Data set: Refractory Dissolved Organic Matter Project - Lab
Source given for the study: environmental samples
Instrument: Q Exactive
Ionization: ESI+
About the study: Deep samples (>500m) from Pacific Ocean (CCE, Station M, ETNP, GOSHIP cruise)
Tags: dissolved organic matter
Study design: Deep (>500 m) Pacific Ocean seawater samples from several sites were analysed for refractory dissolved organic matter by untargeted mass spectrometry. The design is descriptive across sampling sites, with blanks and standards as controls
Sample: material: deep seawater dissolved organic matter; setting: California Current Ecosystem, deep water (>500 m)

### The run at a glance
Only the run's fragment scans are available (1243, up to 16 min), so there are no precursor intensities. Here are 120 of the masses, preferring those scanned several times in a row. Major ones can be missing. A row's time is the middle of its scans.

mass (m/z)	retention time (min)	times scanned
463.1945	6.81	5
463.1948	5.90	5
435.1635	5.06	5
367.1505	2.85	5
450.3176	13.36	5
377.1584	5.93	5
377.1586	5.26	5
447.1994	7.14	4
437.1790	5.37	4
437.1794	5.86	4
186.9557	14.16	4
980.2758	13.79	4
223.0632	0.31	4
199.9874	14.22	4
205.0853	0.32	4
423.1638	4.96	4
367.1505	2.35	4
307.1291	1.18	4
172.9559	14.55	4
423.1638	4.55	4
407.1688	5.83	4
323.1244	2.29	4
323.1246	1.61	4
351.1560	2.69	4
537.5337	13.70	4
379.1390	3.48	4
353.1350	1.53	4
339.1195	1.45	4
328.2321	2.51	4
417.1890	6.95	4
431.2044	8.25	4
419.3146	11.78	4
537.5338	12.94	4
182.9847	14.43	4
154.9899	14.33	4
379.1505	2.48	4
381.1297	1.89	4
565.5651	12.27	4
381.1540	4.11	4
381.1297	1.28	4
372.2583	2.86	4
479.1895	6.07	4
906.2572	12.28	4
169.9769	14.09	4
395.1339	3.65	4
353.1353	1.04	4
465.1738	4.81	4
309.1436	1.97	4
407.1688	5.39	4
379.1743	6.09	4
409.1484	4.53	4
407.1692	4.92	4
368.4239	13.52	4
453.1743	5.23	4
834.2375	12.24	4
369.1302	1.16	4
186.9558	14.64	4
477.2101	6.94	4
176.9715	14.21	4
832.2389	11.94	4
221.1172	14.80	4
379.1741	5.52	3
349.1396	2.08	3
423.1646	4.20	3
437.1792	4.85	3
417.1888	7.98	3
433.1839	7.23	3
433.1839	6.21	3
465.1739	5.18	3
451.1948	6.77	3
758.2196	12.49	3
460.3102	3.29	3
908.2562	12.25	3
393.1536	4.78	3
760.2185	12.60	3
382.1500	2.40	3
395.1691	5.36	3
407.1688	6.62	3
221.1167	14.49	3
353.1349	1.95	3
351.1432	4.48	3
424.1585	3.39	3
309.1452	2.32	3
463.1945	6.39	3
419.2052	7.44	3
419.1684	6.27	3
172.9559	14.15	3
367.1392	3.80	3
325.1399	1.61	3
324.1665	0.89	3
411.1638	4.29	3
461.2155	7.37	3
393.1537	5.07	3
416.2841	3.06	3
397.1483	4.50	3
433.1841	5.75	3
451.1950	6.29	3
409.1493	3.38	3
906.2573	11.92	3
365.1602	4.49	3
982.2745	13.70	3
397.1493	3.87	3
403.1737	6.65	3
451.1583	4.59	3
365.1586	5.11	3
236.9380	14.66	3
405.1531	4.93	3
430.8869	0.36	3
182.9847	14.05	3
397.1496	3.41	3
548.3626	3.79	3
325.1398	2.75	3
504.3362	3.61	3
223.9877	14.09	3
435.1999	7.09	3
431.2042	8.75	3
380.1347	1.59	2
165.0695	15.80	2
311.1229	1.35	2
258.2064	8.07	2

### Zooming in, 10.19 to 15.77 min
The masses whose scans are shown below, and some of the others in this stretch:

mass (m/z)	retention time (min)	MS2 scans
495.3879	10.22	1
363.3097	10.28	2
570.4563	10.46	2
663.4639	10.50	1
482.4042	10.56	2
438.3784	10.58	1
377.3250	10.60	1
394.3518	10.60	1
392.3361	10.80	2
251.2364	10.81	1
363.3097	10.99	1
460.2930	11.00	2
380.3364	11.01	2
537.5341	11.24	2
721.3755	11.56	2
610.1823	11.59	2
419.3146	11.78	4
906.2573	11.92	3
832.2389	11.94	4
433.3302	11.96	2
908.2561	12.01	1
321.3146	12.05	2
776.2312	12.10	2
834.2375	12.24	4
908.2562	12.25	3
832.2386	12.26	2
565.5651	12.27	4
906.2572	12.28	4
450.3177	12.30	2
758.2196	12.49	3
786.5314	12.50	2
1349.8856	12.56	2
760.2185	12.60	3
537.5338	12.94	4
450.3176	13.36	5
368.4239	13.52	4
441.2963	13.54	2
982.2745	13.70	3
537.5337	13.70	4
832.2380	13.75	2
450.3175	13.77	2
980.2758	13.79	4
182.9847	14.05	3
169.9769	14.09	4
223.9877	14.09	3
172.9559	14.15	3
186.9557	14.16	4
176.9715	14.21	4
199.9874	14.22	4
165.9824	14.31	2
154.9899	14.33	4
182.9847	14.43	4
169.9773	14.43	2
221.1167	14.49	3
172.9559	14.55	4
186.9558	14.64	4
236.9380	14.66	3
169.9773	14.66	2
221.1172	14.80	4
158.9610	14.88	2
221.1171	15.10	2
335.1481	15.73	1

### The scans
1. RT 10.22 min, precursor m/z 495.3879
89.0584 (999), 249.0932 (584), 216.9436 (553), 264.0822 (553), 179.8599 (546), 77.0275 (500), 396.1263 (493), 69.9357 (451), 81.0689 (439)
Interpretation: Composition C26H55O8+; not identified further. A better scan would help confirm this.

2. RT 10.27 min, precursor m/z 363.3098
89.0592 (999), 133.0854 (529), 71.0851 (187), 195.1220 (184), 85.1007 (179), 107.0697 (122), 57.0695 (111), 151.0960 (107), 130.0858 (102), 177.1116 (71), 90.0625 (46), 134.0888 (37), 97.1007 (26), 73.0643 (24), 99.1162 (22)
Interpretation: Tentatively 3,6,9,12-Tetraoxatetracosan-1-ol, CCCCCCCCCCCCOCCOCCOCCOCCO or a related isomer (C20H42O5, [M+H]+). (p = 0.65). Likely class: Organooxygen compounds.
Assigned peaks:
- 195.1220 = C8H19O5+
- 151.0960 = C6H15O4+
- 107.0697 = C4H11O3+
- 85.1007 = C6H13+
- 71.0851 = C5H11+
- 57.0695 = C4H9+

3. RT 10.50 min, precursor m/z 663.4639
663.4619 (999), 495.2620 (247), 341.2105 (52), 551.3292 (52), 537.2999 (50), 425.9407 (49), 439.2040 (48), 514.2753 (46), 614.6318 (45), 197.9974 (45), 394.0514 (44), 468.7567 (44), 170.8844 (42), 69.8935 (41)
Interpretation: Best ion formula, uncertain: C33H68NaO11+. This ion alone may not settle the call.

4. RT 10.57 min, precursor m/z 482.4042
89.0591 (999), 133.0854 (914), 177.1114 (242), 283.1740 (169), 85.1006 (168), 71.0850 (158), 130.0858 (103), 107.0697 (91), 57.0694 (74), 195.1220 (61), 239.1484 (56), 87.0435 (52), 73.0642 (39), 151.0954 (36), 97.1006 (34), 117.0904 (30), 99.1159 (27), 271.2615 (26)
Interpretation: Likely formula C25H52O7 ([M+NH4]+, ion C25H56NO7+). (p = 0.87).
Assigned peaks:
- 283.1740 = C12H27O7+
- 239.1484 = C10H23O6+
- 195.1220 = C8H19O5+
- 107.0697 = C4H11O3+
- 87.0435 = C4H7O2+
- 85.1006 = C6H13+
- 71.0850 = C5H11+
- 57.0694 = C4H9+
Candidates for C25H52O7 [M+NH4]+, with the chance of each:
- CCCCCCCCCCCCCOCCOCCOCCOCCOCCOCCO: 0.27
- CCCCCCCCCCCC(C)OCCOCCOCCOCCOCCOCCO (in silico): 0.08
- not listed: 0.65

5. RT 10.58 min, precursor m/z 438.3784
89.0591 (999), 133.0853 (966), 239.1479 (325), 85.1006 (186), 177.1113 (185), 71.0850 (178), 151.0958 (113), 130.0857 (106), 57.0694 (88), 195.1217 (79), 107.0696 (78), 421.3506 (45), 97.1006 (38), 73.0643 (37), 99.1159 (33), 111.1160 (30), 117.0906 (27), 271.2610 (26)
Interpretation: Likely formula C23H48O6 ([M+NH4]+, ion C23H52NO6+). (p = 0.97).
Assigned peaks:
- 421.3506 = C23H49O6+ (NH3 lost)
- 239.1479 = C10H23O6+
- 195.1217 = C8H19O5+
- 151.0958 = C6H15O4+
- 107.0696 = C4H11O3+
- 85.1006 = C6H13+
- 71.0850 = C5H11+
- 57.0694 = C4H9+

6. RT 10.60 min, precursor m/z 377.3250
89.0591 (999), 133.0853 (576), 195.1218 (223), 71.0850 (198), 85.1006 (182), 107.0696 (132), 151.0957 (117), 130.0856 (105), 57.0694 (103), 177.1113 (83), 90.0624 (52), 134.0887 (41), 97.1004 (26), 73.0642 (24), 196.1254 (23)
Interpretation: Tentatively 2-[2-[2-(2-tridecoxyethoxy)ethoxy]ethoxy]ethanol, CCCCCCCCCCCCCOCCOCCOCCOCCO or a related isomer (C21H44O5, [M+H]+). (p = 0.58).
Assigned peaks:
- 195.1218 = C8H19O5+
- 151.0957 = C6H15O4+
- 107.0696 = C4H11O3+
- 85.1006 = C6H13+
- 71.0850 = C5H11+
- 57.0694 = C4H9+

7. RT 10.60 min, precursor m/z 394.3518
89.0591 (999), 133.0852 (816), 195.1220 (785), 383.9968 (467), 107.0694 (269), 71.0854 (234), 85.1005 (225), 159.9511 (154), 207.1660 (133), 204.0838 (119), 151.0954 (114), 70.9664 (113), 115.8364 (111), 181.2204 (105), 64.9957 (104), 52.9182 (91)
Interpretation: Comes out with scan 6, and the two masses fit one molecule, C21H44O5, as [M+H]+ there and [M+NH4]+ here. Going by this scan only: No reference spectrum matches. No confident formula. By mass alone: 133.0852 C6H13O3+, 107.0694 C4H11O3+, 89.0591 C4H9O2+, 85.1005 C6H13+, 71.0854 C5H11+.

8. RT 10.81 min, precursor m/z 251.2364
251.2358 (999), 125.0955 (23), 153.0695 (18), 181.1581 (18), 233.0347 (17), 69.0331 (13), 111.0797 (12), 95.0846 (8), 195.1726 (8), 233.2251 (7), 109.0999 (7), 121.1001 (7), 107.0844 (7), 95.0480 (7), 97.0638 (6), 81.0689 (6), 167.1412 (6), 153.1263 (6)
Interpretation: Likely formula C17H30O ([M+H]+, ion C17H31O+). (p = 0.97). Likely class: Organooxygen compounds.
Assigned peaks:
- 251.2358 = precursor
- 233.2251 = C17H29+ (H2O lost)
- 195.1726 = C13H23O+ (C4H8 lost)
- 181.1581 = C12H21O+ (C5H10 lost)
- 153.1263 = C10H17O+ (C7H14 lost)
- 125.0955 = C8H13O+
- 121.1001 = C9H13+
- 111.0797 = C7H11O+
- 109.0999 = C8H13+
- 107.0844 = C8H11+
- 97.0638 = C6H9O+
- 95.0846 = C7H11+
- 95.0480 = C6H7O+
- 81.0689 = C6H9+
- 69.0331 = C4H5O+
Candidates for C17H30O [M+H]+, with the chance of each:
- 5,5-dimethyl-3-nonylcyclohex-2-en-1-one, CCCCCCCCCC1=CC(=O)CC(C)(C)C1: 0.18
- not listed: 0.82

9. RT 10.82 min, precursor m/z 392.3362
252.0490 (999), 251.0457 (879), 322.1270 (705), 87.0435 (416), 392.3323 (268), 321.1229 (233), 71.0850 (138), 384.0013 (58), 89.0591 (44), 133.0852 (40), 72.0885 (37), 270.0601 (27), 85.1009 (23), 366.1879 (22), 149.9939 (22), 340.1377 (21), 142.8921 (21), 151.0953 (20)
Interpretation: Composition C21H46NO5+; not identified further. A better scan would help confirm this. Some main peaks are unassigned, so the spectrum may be mixed.

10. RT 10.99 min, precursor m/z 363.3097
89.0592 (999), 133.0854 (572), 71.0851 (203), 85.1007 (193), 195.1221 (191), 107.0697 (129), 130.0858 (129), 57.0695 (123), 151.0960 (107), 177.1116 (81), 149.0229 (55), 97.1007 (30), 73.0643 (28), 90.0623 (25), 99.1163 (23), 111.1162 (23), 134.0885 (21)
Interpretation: Level 2: 3,6,9,12-Tetraoxatetracosan-1-ol | C20H42O5 | [M+H]+ | CCCCCCCCCCCCOCCOCCOCCOCCO The spectrum does not place double bonds or branches.
Assigned peaks:
- 195.1221 = C8H19O5+
- 151.0960 = C6H15O4+
- 111.1162 = C8H15+
- 107.0697 = C4H11O3+
- 99.1163 = C7H15+
- 97.1007 = C7H13+
- 85.1007 = C6H13+
- 73.0643 = C4H9O+
- 71.0851 = C5H11+
- 57.0695 = C4H9+

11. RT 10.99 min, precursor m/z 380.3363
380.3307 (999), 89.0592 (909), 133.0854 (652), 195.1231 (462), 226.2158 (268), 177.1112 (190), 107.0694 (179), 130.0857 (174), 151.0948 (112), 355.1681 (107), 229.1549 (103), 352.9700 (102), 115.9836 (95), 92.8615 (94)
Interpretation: Appears at about the same time as scan 10, and the two masses fit one molecule, C20H42O5, as [M+H]+ there and [M+NH4]+ here. Likely 3,6,9,12-Tetraoxatetracosan-1-ol, CCCCCCCCCCCCOCCOCCOCCOCCO or a close isomer (C20H42O5, [M+NH4]+). A better scan would help confirm this. (p = 0.75).
Assigned peaks:
- 107.0694 = C4H11O3+

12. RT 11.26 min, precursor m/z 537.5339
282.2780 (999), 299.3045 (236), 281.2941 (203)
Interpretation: Likely N-[2-(hexadecanoylamino)ethyl]hexadecanamide, CCCCCCCCCCCCCCCC(=O)NCCNC(=O)CCCCCCCCCCCCCCC or a close isomer (C34H68N2O2, [M+H]+). (p = 0.73).
Assigned peaks:
- 299.3045 = C18H39N2O+
- 282.2780 = C18H36NO+
- 281.2941 = C18H37N2+

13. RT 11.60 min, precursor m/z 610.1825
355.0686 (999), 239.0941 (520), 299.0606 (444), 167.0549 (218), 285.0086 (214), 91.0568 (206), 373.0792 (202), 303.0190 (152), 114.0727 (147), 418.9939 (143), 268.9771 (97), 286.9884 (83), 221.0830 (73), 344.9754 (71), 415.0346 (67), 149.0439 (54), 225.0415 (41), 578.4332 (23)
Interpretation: Reads as siloxane background ion. (p = 0.95)

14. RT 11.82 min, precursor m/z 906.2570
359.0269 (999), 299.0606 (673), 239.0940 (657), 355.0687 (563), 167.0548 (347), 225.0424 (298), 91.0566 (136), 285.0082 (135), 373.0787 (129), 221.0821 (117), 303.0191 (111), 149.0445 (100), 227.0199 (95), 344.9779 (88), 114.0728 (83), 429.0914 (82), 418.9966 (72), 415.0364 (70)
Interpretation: Reads as siloxane background ion. (p = 0.95)

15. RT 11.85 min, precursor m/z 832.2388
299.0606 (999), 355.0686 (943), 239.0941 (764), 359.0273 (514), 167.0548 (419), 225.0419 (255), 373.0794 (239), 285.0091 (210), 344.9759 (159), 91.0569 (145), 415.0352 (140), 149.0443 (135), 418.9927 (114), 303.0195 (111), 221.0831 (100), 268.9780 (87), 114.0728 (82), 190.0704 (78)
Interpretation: Reads as siloxane background ion. (p = 0.95)

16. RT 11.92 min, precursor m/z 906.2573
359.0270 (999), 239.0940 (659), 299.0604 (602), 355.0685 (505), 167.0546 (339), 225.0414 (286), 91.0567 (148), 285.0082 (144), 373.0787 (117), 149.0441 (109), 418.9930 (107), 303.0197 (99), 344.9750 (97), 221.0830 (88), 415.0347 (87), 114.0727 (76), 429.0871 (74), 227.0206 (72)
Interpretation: Reads as siloxane background ion. (p = 0.95)

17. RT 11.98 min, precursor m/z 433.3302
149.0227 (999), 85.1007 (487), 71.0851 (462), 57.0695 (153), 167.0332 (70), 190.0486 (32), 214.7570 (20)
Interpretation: Likely formula C27H44O4 ([M+H]+, ion C27H45O4+). (p = 0.91).
Assigned peaks:
- 167.0332 = C8H7O4+
- 149.0227 = C8H5O3+
- 85.1007 = C6H13+
- 71.0851 = C5H11+
- 57.0695 = C4H9+
Candidates for C27H44O4 [M+H]+, with the chance of each:
- CC(C)CCCCCCCOC(=O)c1ccccc1C(=O)OCCCCCCC(C)C: 0.14
- 2-O-decyl 1-O-nonyl benzene-1,2-dicarboxylate, CCCCCCCCCCOC(=O)c1ccccc1C(=O)OCCCCCCCCC: 0.09
- not listed: 0.77

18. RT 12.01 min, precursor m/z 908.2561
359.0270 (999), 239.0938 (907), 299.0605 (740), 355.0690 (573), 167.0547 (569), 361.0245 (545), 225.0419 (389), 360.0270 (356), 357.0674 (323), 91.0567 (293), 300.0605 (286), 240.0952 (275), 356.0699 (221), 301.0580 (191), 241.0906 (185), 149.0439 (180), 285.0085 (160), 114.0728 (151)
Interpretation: Reads as siloxane background ion. (p = 0.95)

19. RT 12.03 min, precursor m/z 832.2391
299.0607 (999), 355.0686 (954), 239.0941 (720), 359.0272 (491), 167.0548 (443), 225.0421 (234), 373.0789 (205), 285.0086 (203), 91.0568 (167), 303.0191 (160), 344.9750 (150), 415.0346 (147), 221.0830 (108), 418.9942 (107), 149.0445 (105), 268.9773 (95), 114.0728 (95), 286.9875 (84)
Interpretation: Reads as siloxane background ion. (p = 0.95)

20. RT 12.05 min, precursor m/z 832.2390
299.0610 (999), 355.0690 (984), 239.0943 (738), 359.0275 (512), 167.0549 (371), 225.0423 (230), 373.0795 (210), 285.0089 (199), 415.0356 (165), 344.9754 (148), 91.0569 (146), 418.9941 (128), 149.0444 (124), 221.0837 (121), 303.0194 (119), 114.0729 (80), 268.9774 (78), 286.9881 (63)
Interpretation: Reads as siloxane background ion. (p = 0.95)

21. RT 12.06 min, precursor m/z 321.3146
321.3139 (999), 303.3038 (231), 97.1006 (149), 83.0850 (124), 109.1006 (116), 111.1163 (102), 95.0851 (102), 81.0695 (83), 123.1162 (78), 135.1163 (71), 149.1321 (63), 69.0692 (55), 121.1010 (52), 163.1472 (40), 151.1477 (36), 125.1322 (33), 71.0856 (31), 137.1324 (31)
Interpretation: Composition C22H41O+; not identified further. (p = 1.00).
Assigned peaks:
- 321.3139 = precursor
- 303.3038 = C22H39+ (H2O lost)
- 163.1472 = C12H19+
- 151.1477 = C11H19+
- 149.1321 = C11H17+
- 137.1324 = C10H17+
- 135.1163 = C10H15+
- 125.1322 = C9H17+
- 123.1162 = C9H15+
- 121.1010 = C9H13+
- 111.1163 = C8H15+
- 109.1006 = C8H13+
- 97.1006 = C7H13+
- 95.0851 = C7H11+
- 83.0850 = C6H11+
- 81.0695 = C6H9+
- 71.0856 = C5H11+
- 69.0692 = C5H9+

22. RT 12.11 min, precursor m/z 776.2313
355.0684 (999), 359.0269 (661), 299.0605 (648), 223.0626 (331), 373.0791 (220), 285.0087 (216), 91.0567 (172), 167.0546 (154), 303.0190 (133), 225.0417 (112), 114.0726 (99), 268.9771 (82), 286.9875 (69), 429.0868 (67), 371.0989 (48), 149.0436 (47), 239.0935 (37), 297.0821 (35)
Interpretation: Reads as siloxane background ion. (p = 0.95)

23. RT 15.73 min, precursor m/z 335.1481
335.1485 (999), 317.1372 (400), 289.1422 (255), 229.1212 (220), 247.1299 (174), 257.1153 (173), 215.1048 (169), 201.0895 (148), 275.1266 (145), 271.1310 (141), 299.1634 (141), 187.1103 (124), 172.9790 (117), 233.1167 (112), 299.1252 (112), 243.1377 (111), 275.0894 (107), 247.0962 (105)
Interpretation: Composition C18H23O6+; not identified further. (p = 0.99).
Assigned peaks:
- 335.1485 = precursor
- 317.1372 = C18H21O5+ (H2O lost)
- 289.1422 = C17H21O4+ (CH2O2 lost)
- 275.1266 = C16H19O4+ (C2H4O2 lost)
- 275.0894 = C15H15O5+ (C3H8O lost)
- 271.1310 = C17H19O3+ (CH2O2 + H2O lost)
- 257.1153 = C16H17O3+ (C2H6O3 lost)
- 247.0962 = C14H15O4+ (C4H8O2 lost)
- 243.1377 = C16H19O2+ (C2H4O4 lost)
- 233.1167 = C14H17O3+
- 229.1212 = C15H17O2+
- 215.1048 = C14H15O2+
- 201.0895 = C13H13O2+
- 187.1103 = C13H15O+

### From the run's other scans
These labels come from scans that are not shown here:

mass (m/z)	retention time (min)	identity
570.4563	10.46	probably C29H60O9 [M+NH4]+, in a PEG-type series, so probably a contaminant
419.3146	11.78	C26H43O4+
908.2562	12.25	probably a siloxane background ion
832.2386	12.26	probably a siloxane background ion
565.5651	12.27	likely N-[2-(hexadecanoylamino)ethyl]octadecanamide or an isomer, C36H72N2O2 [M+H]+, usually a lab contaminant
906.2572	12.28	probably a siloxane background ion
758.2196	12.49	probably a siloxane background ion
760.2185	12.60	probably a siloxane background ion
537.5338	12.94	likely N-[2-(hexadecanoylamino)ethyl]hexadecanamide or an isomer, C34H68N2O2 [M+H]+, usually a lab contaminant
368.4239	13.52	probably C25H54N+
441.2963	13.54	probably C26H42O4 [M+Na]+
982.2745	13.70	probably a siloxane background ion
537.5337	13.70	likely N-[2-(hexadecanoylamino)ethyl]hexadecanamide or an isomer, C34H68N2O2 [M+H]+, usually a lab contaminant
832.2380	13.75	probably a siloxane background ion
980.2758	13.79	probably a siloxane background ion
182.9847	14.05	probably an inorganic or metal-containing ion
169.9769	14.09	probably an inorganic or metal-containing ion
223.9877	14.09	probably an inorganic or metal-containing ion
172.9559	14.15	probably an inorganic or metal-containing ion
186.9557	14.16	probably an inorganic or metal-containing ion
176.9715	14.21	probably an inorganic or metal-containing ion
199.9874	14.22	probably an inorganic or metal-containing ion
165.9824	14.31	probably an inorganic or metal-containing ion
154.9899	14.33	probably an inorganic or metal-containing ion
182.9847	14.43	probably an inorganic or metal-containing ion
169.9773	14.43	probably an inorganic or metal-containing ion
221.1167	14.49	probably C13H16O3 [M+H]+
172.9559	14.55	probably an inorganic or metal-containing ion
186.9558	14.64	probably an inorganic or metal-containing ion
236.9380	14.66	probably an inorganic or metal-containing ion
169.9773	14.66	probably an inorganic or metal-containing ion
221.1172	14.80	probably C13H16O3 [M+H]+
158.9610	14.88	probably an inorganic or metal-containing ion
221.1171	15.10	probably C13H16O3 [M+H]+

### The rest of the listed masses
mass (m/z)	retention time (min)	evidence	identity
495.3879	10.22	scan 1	probably C26H55O8+
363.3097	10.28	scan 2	tentatively 3,6,9,12-Tetraoxatetracosan-1-ol or an isomer, C20H42O5 [M+H]+, usually a lab contaminant
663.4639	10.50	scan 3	tentatively C33H68NaO11+
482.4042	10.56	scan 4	probably C25H52O7 [M+NH4]+, in a PEG-type series, so probably a contaminant
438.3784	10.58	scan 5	probably C23H48O6 [M+NH4]+, in a PEG-type series, so probably a contaminant
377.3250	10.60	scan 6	tentatively 2-[2-[2-(2-tridecoxyethoxy)ethoxy]ethoxy]ethanol or an isomer, C21H44O5 [M+H]+, usually a lab contaminant
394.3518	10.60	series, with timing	probably [M+NH4]+ of the molecule that gives 377.3250 (C21H44O5), usually a lab contaminant
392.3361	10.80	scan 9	probably C21H46NO5+ (the spectrum may be mixed)
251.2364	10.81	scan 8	probably C17H30O [M+H]+
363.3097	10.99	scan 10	putatively 3,6,9,12-Tetraoxatetracosan-1-ol or an isomer, C20H42O5 [M+H]+, usually a lab contaminant
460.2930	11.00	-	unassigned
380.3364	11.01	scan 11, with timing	probably [M+NH4]+ of the molecule that gives 363.3097 (putatively 3,6,9,12-Tetraoxatetracosan-1-ol or an isomer), usually a lab contaminant
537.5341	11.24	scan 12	likely N-[2-(hexadecanoylamino)ethyl]hexadecanamide or an isomer, C34H68N2O2 [M+H]+, usually a lab contaminant
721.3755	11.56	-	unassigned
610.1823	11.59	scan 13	probably a siloxane background ion
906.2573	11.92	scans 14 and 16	probably a siloxane background ion
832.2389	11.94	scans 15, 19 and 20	probably a siloxane background ion
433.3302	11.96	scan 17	probably C27H44O4 [M+H]+
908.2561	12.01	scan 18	probably a siloxane background ion
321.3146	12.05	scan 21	C22H41O+
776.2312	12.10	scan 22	probably a siloxane background ion
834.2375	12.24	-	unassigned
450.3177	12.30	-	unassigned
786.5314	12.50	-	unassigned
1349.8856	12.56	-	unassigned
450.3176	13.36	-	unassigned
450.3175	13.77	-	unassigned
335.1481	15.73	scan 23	C18H23O6+

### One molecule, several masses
- At 10.60 min, 2 masses probably come from one molecule, tentatively 2-[2-[2-(2-tridecoxyethoxy)ethoxy]ethoxy]ethanol or an isomer (C21H44O5), usually a lab contaminant: 377.3250 [M+H]+ and 394.3518 [M+NH4]+.
- At 10.99 min, 2 masses probably come from one molecule, putatively 3,6,9,12-Tetraoxatetracosan-1-ol or an isomer (C20H42O5), usually a lab contaminant: 363.3097 [M+H]+ and 380.3364 [M+NH4]+.